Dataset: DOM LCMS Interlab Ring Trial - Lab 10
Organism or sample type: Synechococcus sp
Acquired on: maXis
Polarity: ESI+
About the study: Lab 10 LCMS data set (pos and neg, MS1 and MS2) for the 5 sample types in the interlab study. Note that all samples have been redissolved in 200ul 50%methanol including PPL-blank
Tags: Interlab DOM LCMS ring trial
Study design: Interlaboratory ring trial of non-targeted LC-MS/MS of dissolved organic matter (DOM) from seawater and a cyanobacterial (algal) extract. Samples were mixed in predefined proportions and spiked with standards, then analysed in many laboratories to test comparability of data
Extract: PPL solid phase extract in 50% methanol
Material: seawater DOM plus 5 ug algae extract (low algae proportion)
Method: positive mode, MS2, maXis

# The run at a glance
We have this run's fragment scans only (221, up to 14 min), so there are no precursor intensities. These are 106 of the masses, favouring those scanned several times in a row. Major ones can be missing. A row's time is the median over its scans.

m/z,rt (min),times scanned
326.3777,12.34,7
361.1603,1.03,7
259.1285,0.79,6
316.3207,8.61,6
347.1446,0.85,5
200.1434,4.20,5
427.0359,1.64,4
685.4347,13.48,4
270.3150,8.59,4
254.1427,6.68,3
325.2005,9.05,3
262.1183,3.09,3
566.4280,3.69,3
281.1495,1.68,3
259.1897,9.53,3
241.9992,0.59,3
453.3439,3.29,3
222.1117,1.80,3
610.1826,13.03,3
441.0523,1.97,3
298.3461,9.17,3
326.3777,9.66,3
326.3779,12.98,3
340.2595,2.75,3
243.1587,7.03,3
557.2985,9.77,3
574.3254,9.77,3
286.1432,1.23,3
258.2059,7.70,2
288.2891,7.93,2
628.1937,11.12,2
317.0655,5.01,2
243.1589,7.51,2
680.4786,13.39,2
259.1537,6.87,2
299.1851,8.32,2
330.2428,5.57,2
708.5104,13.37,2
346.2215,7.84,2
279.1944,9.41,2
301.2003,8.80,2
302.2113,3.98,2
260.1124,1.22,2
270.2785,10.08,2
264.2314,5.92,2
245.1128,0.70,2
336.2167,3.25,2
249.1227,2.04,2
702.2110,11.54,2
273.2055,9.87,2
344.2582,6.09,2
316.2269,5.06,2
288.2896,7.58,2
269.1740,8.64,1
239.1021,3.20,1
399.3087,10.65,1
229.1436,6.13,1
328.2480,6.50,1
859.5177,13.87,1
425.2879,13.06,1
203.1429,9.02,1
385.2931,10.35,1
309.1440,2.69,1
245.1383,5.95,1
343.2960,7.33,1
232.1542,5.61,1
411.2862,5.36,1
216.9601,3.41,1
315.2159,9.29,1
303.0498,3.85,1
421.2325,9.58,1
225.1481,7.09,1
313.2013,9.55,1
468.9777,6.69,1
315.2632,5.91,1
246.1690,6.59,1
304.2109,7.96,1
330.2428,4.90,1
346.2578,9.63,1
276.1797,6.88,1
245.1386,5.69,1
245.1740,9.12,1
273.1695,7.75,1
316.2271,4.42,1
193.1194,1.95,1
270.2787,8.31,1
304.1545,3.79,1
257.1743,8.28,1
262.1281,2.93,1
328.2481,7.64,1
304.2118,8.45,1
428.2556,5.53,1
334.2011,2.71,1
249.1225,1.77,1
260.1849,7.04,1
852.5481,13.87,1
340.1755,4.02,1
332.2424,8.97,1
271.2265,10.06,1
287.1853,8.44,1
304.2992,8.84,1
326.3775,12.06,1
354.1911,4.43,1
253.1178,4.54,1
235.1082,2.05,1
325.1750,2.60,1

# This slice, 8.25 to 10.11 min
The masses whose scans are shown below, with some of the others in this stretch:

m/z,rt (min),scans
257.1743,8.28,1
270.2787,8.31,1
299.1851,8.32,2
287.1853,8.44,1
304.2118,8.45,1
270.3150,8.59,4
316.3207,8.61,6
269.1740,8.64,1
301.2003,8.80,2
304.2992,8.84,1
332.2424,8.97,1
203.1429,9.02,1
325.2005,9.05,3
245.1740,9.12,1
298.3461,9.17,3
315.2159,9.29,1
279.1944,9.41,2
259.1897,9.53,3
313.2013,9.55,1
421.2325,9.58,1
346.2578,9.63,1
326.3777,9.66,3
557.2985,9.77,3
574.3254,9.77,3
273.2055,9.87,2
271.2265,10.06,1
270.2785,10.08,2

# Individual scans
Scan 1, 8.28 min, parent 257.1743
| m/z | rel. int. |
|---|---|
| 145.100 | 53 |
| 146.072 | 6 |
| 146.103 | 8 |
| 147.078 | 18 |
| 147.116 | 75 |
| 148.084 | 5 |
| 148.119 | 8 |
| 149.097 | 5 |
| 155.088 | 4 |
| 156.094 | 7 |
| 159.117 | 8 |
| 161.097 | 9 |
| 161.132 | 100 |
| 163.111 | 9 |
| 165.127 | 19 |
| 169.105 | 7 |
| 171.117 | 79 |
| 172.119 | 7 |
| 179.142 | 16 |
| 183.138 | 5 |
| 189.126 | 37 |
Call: Likely formula C14H24O4 ([M+H]+, ion C14H25O4+). (p = 0.97).
Fragment ions: 147.116 C11H15+; 159.117 C12H15+; 161.132 C12H17+; 163.111 C11H15O+; 165.127 C11H17O+ (loss of C3H8O3); 171.117 C13H15+; 179.142 C12H19O+ (loss of C2H6O3); 183.138 C11H19O2+ (loss of C3H6O2); 189.126 C13H17O+

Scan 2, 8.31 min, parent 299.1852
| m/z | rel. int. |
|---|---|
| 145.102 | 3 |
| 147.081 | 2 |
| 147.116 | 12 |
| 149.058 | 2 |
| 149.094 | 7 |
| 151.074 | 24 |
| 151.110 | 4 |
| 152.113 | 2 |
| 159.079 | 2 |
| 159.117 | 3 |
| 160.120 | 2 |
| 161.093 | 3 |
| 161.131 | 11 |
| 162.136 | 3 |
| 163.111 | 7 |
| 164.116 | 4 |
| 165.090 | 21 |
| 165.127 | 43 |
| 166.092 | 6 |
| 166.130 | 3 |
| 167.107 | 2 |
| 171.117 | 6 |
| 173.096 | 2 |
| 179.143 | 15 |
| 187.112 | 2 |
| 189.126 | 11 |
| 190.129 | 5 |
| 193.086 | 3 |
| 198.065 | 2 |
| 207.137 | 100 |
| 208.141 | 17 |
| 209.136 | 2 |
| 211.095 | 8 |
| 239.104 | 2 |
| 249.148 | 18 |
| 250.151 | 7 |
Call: Likely formula C16H26O5 ([M+H]+, ion C16H27O5+). (p = 0.98).
Fragment ions: 147.116 C11H15+; 151.074 C9H11O2+; 151.110 C10H15O+; 161.131 C12H17+; 163.111 C11H15O+; 165.090 C10H13O2+; 165.127 C11H17O+; 171.117 C13H15+; 179.143 C12H19O+; 189.126 C13H17O+; 207.137 C13H19O2+ (loss of C3H8O3); 211.095 C11H15O4+ (loss of C5H12O); 249.148 C15H21O3+

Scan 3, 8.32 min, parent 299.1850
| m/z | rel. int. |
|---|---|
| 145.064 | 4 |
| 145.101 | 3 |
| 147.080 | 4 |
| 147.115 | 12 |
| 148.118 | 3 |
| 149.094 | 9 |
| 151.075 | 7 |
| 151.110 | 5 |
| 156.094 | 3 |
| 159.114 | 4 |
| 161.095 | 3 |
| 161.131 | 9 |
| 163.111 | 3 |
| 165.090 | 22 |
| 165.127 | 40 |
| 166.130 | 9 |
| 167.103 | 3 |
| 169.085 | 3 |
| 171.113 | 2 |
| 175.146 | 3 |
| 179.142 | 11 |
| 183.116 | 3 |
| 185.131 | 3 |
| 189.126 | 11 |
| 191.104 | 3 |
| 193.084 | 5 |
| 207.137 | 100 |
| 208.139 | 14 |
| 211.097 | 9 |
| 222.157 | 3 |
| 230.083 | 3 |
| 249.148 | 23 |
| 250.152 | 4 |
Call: Likely formula C16H26O5 ([M+H]+, ion C16H27O5+). (p = 0.98).
Fragment ions: 147.080 C10H11O+; 147.115 C11H15+; 151.075 C9H11O2+; 161.131 C12H17+; 165.090 C10H13O2+; 165.127 C11H17O+; 179.142 C12H19O+; 189.126 C13H17O+; 207.137 C13H19O2+ (loss of C3H8O3); 249.148 C15H21O3+

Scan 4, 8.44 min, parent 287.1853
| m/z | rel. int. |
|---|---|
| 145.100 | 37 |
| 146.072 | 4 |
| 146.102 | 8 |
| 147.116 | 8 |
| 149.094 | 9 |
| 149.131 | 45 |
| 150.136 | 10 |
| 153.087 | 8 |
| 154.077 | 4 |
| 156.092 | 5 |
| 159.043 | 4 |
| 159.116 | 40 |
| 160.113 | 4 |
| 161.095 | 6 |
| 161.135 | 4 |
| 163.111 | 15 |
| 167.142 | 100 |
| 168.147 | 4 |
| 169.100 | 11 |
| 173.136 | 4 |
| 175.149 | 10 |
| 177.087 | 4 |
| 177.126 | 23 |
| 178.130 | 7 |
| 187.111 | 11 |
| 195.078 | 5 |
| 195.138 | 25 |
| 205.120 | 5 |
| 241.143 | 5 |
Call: Ion formula C15H27O5+; adduct and structure open. This ion alone may not settle the call. (p = 0.96).
Fragment ions: 145.100 C11H13+; 147.116 C11H15+; 159.116 C12H15+; 167.142 C11H19O+; 169.100 C13H13+; 187.111 C13H15O+; 195.138 C12H19O2+ (loss of C3H8O3); 241.143 C13H21O4+ (loss of C2H6O)

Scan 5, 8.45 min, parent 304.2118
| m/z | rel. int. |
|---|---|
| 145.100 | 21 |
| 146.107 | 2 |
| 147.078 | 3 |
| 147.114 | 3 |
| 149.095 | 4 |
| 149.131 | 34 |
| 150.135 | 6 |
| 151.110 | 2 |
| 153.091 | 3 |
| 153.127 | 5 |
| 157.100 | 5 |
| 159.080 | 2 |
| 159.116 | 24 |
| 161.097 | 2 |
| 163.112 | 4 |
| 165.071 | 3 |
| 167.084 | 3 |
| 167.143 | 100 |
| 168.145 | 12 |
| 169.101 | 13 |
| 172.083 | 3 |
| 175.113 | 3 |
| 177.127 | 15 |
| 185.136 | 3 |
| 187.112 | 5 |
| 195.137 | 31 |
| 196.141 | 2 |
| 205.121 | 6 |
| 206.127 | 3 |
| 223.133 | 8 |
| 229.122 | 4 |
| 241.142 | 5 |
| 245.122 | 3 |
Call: Likely formula C15H26O5 ([M+NH4]+, ion C15H30NO5+). (p = 0.92).
Fragment ions: 145.100 C11H13+; 149.131 C11H17+; 153.127 C10H17O+; 157.100 C12H13+; 159.116 C12H15+; 167.143 C11H19O+; 177.127 C12H17O+; 187.112 C13H15O+; 195.137 C12H19O2+; 205.121 C13H17O2+; 241.142 C13H21O4+

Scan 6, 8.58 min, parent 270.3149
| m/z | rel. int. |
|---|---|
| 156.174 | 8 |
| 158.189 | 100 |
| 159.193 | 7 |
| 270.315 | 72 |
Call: Likely Dimethyldioctylammonium, CCCCCCCC[N+](C)(C)CCCCCCCC (C18H40N, [M]+). (p = 0.83). Class: Organonitrogen compounds.
Ranked candidates for C18H40N [M]+: 83% Dimethyldioctylammonium, CCCCCCCC[N+](C)(C)CCCCCCCC; 17% none of these
Fragment ions: 156.174 C10H22N+; 158.189 C10H24N+; 270.315 C18H40N+ precursor

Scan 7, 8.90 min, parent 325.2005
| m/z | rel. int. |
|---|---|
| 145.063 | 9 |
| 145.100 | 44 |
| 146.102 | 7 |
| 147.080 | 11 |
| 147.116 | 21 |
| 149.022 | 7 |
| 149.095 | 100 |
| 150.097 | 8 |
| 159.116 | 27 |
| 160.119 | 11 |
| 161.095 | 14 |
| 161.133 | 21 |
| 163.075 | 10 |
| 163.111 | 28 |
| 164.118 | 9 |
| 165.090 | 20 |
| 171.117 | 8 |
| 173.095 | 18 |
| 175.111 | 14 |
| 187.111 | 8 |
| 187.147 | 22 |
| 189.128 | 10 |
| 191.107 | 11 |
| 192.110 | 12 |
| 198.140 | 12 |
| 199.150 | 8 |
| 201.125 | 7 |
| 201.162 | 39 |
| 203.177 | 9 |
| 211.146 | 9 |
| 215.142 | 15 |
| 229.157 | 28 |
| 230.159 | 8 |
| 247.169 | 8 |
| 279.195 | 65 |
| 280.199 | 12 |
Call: Likely formula C18H28O5 ([M+H]+, ion C18H29O5+). (p = 0.95).
Fragment ions: 147.080 C10H11O+; 147.116 C11H15+; 149.022 C8H5O3+; 149.095 C10H13O+; 159.116 C12H15+; 161.095 C11H13O+; 161.133 C12H17+; 163.075 C10H11O2+; 163.111 C11H15O+; 165.090 C10H13O2+; 171.117 C13H15+; 173.095 C12H13O+; 175.111 C12H15O+; 187.147 C14H19+; 198.140 C15H18+•; 201.162 C15H21+; 215.142 C15H19O+; 247.169 C16H23O2+ (loss of C2H6O3); 279.195 C17H27O3+ (loss of CH2O2)

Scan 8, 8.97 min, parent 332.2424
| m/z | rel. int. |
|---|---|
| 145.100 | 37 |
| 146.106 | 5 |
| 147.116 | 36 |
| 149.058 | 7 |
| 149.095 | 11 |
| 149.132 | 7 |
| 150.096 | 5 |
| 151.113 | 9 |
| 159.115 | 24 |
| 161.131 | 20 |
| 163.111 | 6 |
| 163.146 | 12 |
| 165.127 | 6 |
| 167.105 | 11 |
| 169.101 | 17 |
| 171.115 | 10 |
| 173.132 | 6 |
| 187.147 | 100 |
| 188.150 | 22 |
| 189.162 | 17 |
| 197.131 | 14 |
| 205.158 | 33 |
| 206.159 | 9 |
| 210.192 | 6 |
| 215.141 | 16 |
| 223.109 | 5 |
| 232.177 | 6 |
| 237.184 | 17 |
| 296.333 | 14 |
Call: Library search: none. Tentative formulas, best first: C17H34NO5+, score 0.50. Under C17H34NO5+: peaks explained: 237.184 C15H25O2+, 205.158 C14H21O+, 189.162 C14H21+, 187.147 C14H19+, 173.132 C13H17+, 171.115 C13H15+, 169.101 C13H13+, 165.127 C11H17O+, 163.111 C11H15O+, 149.132 C11H17+, 147.116 C11H15+, 145.100 C11H13+.

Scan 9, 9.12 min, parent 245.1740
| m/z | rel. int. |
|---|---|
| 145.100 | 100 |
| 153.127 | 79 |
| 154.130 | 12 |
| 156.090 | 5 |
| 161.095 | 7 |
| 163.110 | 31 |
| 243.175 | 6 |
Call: Likely formula C13H24O4 ([M+H]+, ion C13H25O4+). (p = 0.97).
Ranked candidates for C13H24O4 [M+H]+: 17% Brassylic acid, O=C(O)CCCCCCCCCCCC(=O)O; 6% Dimethyl undecanedioate, COC(=O)CCCCCCCCCC(=O)OC; 77% none of these
Fragment ions: 145.100 C11H13+; 153.127 C10H17O+ (loss of C3H8O3); 161.095 C11H13O+; 163.110 C11H15O+

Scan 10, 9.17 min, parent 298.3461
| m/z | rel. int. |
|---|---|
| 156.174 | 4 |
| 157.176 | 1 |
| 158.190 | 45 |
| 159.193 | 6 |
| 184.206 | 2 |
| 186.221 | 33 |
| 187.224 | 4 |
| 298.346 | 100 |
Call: Ion formula C20H44N+; adduct and structure open. (p = 1.00). Class: Organonitrogen compounds.
Fragment ions: 156.174 C10H22N+; 158.190 C10H24N+; 184.206 C12H26N+; 186.221 C12H28N+; 298.346 C20H44N+ precursor

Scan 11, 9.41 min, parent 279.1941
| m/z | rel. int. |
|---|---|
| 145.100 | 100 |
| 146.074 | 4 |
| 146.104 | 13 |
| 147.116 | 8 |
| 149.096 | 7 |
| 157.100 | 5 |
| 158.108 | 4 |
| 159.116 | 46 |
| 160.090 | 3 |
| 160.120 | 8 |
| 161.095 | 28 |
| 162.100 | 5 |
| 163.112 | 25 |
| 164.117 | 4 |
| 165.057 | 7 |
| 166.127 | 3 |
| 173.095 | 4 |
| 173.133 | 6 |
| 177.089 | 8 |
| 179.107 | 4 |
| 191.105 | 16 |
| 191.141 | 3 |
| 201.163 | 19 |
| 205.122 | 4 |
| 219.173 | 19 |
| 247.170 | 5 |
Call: Ion formula C17H27O3+; adduct and structure open. (p = 1.00).
Fragment ions: 145.100 C11H13+; 147.116 C11H15+; 149.096 C10H13O+; 159.116 C12H15+; 161.095 C11H13O+; 163.112 C11H15O+; 173.133 C13H17+; 179.107 C11H15O2+; 201.163 C15H21+ (loss of C2H6O3); 219.173 C15H23O+ (loss of C2H4O2)

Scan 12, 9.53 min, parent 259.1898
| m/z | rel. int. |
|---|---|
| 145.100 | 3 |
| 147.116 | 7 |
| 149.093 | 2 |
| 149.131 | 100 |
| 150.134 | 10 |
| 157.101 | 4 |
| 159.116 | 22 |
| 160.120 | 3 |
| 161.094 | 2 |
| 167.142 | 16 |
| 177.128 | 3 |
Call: Likely formula C14H26O4 ([M+H]+, ion C14H27O4+). (p = 0.98). Class: Fatty Acyls.
Fragment ions: 147.116 C11H15+; 149.131 C11H17+; 159.116 C12H15+; 167.142 C11H19O+ (loss of C3H8O3)

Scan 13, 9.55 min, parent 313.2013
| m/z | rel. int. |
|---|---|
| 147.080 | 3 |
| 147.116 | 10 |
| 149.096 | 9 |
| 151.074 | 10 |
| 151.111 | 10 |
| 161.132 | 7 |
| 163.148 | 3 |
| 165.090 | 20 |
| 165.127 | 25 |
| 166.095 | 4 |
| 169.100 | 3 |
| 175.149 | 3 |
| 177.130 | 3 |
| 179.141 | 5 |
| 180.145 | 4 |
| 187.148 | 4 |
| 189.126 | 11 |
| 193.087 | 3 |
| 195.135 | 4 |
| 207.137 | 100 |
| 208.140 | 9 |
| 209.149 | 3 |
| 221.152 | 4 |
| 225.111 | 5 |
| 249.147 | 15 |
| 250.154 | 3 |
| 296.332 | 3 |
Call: Likely formula C17H28O5 ([M+H]+, ion C17H29O5+). (p = 0.92). Class: Prenol lipids.
Ranked candidates for C17H28O5 [M+H]+: 36% Arteether, CCOC1OC2OC3(C)CCC4C(C)CCC(C1C)C24OO3; 6% CCOC1CC2C(C)CCC3C(C)COC4OC1(C)OOC432; 58% none of these
Fragment ions: 147.116 C11H15+; 149.096 C10H13O+; 151.111 C10H15O+; 161.132 C12H17+; 165.090 C10H13O2+; 165.127 C11H17O+; 207.137 C13H19O2+; 225.111 C12H17O4+ (loss of C5H12O); 249.147 C15H21O3+

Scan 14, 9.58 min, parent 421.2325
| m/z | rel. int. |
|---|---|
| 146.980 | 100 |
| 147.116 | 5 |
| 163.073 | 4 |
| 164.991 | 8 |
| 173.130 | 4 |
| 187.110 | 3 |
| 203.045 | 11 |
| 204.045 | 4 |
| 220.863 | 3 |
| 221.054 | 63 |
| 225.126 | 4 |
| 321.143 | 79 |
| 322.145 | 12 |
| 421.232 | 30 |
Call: Likely formula C18H39O7P ([M+Na]+, ion C18H39NaO7P+). (p = 0.98). Class: Organic phosphoric acids and derivatives.
Ranked candidates for C18H39O7P [M+Na]+: 17% Tri(butoxyethyl)phosphate, CCCCOCCOP(=O)(OCCOCCCC)OCCOCCCC; 83% none of these
Fragment ions: 147.116 C11H15+; 203.045 C6H13NaO4P+; 221.054 C6H15NaO5P+; 321.143 C12H27NaO6P+; 421.232 C18H39NaO7P+ precursor

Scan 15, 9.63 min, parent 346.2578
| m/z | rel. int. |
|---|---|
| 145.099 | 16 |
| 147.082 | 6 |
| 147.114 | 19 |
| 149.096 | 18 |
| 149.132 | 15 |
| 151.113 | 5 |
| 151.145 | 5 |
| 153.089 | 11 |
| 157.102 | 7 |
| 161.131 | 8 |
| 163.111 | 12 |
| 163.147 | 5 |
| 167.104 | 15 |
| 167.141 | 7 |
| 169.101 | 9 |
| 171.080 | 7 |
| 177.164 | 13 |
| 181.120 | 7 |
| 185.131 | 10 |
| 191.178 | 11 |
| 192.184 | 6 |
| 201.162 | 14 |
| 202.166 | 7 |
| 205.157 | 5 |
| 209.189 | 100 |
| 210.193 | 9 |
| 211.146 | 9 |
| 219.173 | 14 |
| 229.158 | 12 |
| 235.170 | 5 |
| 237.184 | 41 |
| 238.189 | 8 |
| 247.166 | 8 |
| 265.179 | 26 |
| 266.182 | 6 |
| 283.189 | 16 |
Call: Best ion formula, uncertain: C18H36NO5+. (p = 0.59).
Fragment ions: 149.096 C10H13O+; 149.132 C11H17+; 161.131 C12H17+; 163.111 C11H15O+; 163.147 C12H19+; 169.101 C13H13+; 171.080 C12H11O+; 185.131 C14H17+; 201.162 C15H21+; 209.189 C14H25O+; 219.173 C15H23O+; 229.158 C16H21O+; 237.184 C15H25O2+; 265.179 C16H25O3+; 283.189 C16H27O4+

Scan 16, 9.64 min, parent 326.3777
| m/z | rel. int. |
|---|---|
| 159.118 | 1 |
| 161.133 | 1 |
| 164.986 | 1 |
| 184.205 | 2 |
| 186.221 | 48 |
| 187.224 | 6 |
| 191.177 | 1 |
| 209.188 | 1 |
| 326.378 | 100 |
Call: [M]+ of C22H48N: Didecyl-dimethylammonium, CCCCCCCCCC[N+](C)(C)CCCCCCCCCC, or an isomer much like it. (p = 0.96). Class: Organonitrogen compounds.
Fragment ions: 184.205 C12H26N+; 186.221 C12H28N+; 326.378 C22H48N+ precursor

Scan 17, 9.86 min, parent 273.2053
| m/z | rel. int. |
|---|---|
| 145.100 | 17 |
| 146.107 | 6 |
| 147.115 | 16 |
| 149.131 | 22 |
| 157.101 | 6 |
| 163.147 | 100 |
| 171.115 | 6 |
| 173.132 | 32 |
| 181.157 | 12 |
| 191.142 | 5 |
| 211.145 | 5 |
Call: Likely formula C15H28O4 ([M+H]+, ion C15H29O4+). (p = 0.98). Class: Fatty Acyls.
Ranked candidates for C15H28O4 [M+H]+: 7% 13-ethoxy-13-oxotridecanoic acid, CCOC(=O)CCCCCCCCCCCC(=O)O; 5% Dimethyl brassylate, COC(=O)CCCCCCCCCCCC(=O)OC; 88% none of these
Fragment ions: 145.100 C11H13+; 149.131 C11H17+; 157.101 C12H13+; 163.147 C12H19+; 173.132 C13H17+; 181.157 C12H21O+ (loss of C3H8O3); 191.142 C13H19O+

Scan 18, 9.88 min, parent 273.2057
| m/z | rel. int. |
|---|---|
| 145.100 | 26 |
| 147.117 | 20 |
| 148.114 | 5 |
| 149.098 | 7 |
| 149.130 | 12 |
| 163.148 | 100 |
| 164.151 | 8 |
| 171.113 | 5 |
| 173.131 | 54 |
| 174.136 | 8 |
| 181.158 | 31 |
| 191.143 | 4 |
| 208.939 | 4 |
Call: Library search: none. Tentative formulas, best first: C15H29O4+, score 0.54. Top candidate: [M+H]+ of C15H28O4. Under C15H29O4+: assigned product ions: 191.143 C13H19O+, 181.158 C12H21O+, 173.131 C13H17+, 163.148 C12H19+.

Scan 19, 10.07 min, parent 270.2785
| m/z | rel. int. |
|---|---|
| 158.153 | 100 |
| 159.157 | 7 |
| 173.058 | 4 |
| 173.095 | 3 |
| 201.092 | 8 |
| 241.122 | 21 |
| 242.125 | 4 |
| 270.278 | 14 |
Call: Ion formula C17H36NO+; adduct and structure open. (p = 0.92).
Fragment ions: 158.153 C9H20NO+; 270.278 C17H36NO+ precursor

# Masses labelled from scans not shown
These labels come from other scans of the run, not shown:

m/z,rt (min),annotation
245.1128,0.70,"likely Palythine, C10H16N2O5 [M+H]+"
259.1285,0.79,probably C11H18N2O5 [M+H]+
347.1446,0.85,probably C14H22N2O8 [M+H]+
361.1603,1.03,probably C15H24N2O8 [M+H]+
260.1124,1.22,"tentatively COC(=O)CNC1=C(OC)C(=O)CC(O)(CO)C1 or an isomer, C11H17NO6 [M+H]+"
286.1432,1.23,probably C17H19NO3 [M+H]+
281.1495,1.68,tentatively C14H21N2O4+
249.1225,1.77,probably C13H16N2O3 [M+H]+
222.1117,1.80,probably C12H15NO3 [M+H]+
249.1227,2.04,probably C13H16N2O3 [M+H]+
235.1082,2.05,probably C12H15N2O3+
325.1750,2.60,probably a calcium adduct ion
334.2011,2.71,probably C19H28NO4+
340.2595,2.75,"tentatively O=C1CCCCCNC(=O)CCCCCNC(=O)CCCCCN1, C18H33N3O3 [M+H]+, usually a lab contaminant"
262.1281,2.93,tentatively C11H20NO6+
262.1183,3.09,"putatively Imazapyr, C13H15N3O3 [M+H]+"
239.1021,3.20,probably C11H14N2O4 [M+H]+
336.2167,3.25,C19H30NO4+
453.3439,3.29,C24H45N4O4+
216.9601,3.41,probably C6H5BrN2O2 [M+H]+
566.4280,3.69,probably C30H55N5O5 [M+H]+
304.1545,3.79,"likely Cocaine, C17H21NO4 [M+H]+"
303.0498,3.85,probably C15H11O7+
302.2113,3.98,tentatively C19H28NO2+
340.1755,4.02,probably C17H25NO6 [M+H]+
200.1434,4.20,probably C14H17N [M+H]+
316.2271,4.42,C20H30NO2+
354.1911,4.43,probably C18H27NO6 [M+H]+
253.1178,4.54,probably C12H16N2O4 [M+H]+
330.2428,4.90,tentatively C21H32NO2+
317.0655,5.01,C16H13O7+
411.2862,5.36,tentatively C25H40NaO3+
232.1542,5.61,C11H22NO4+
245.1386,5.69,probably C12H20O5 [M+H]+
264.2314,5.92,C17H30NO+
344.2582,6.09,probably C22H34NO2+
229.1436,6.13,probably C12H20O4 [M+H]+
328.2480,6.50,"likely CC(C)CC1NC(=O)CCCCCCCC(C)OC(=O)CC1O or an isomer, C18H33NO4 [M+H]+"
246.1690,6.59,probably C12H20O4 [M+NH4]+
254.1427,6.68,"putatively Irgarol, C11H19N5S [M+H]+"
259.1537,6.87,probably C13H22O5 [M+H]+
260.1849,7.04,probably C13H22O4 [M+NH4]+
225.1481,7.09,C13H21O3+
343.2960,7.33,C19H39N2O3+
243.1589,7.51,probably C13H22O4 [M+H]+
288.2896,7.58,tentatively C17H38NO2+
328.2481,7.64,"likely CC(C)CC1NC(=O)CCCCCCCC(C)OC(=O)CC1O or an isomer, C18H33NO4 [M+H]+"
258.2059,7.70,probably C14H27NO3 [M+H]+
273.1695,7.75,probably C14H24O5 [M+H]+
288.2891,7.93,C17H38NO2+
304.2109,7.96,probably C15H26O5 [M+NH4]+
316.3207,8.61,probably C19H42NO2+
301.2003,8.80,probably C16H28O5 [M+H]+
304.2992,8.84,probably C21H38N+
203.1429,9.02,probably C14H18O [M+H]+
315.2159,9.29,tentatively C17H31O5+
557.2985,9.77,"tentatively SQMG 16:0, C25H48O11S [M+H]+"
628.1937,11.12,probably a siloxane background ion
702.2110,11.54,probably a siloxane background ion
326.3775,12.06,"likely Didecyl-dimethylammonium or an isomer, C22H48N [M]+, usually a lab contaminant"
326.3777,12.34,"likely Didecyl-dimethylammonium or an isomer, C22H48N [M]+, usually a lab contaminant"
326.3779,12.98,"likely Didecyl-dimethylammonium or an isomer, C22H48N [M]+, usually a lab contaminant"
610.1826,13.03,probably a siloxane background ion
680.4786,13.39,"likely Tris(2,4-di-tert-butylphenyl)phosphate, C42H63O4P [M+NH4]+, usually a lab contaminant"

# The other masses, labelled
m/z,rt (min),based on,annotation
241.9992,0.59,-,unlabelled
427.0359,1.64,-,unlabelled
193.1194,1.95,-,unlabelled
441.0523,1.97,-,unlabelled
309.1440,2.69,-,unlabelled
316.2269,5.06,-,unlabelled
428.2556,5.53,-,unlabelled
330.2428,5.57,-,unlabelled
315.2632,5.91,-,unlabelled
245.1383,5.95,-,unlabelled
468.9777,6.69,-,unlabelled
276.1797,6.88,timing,probably [M+NH4]+ of the molecule that gives 259.1537 (C13H22O5)
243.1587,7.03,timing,probably [M+H]+ of the molecule that gives 260.1849 (C13H22O4)
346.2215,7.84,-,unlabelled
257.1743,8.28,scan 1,probably C14H24O4 [M+H]+
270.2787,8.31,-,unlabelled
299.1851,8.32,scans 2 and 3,probably C16H26O5 [M+H]+
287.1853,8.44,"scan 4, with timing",probably [M+H]+ of the molecule that gives 304.2118 (C15H26O5)
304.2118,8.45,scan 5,probably C15H26O5 [M+NH4]+
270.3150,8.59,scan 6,"likely Dimethyldioctylammonium, C18H40N [M]+, usually a lab contaminant"
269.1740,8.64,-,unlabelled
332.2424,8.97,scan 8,unlabelled
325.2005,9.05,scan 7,probably C18H28O5 [M+H]+
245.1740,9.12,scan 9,probably C13H24O4 [M+H]+
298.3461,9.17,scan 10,C20H44N+
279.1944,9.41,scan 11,C17H27O3+
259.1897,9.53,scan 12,probably C14H26O4 [M+H]+
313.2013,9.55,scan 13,probably C17H28O5 [M+H]+
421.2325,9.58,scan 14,probably C18H39O7P [M+Na]+
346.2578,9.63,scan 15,tentatively C18H36NO5+
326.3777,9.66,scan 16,"Didecyl-dimethylammonium or an isomer, C22H48N [M]+, usually a lab contaminant"
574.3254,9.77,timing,probably [M+NH4]+ of the molecule that gives 557.2985 (tentatively SQMG 16:0)
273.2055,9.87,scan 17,probably C15H28O4 [M+H]+
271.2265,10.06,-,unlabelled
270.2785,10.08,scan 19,C17H36NO+
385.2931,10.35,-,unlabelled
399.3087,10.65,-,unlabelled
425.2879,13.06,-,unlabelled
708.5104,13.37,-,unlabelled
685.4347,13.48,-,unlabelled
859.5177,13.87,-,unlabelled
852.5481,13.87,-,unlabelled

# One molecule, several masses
- At 6.87 min, 2 masses probably come from one molecule, C13H22O5: 259.1537 [M+H]+ and 276.1797 [M+NH4]+.
- At 7.04 min, 2 masses probably come from one molecule, C13H22O4: 260.1849 [M+NH4]+ and 243.1587 [M+H]+.
- At 8.45 min, 2 masses probably come from one molecule, C15H26O5: 304.2118 [M+NH4]+ and 287.1853 [M+H]+.
- At 9.77 min, 2 masses probably come from one molecule, tentatively SQMG 16:0 (C25H48O11S): 557.2985 [M+H]+ and 574.3254 [M+NH4]+.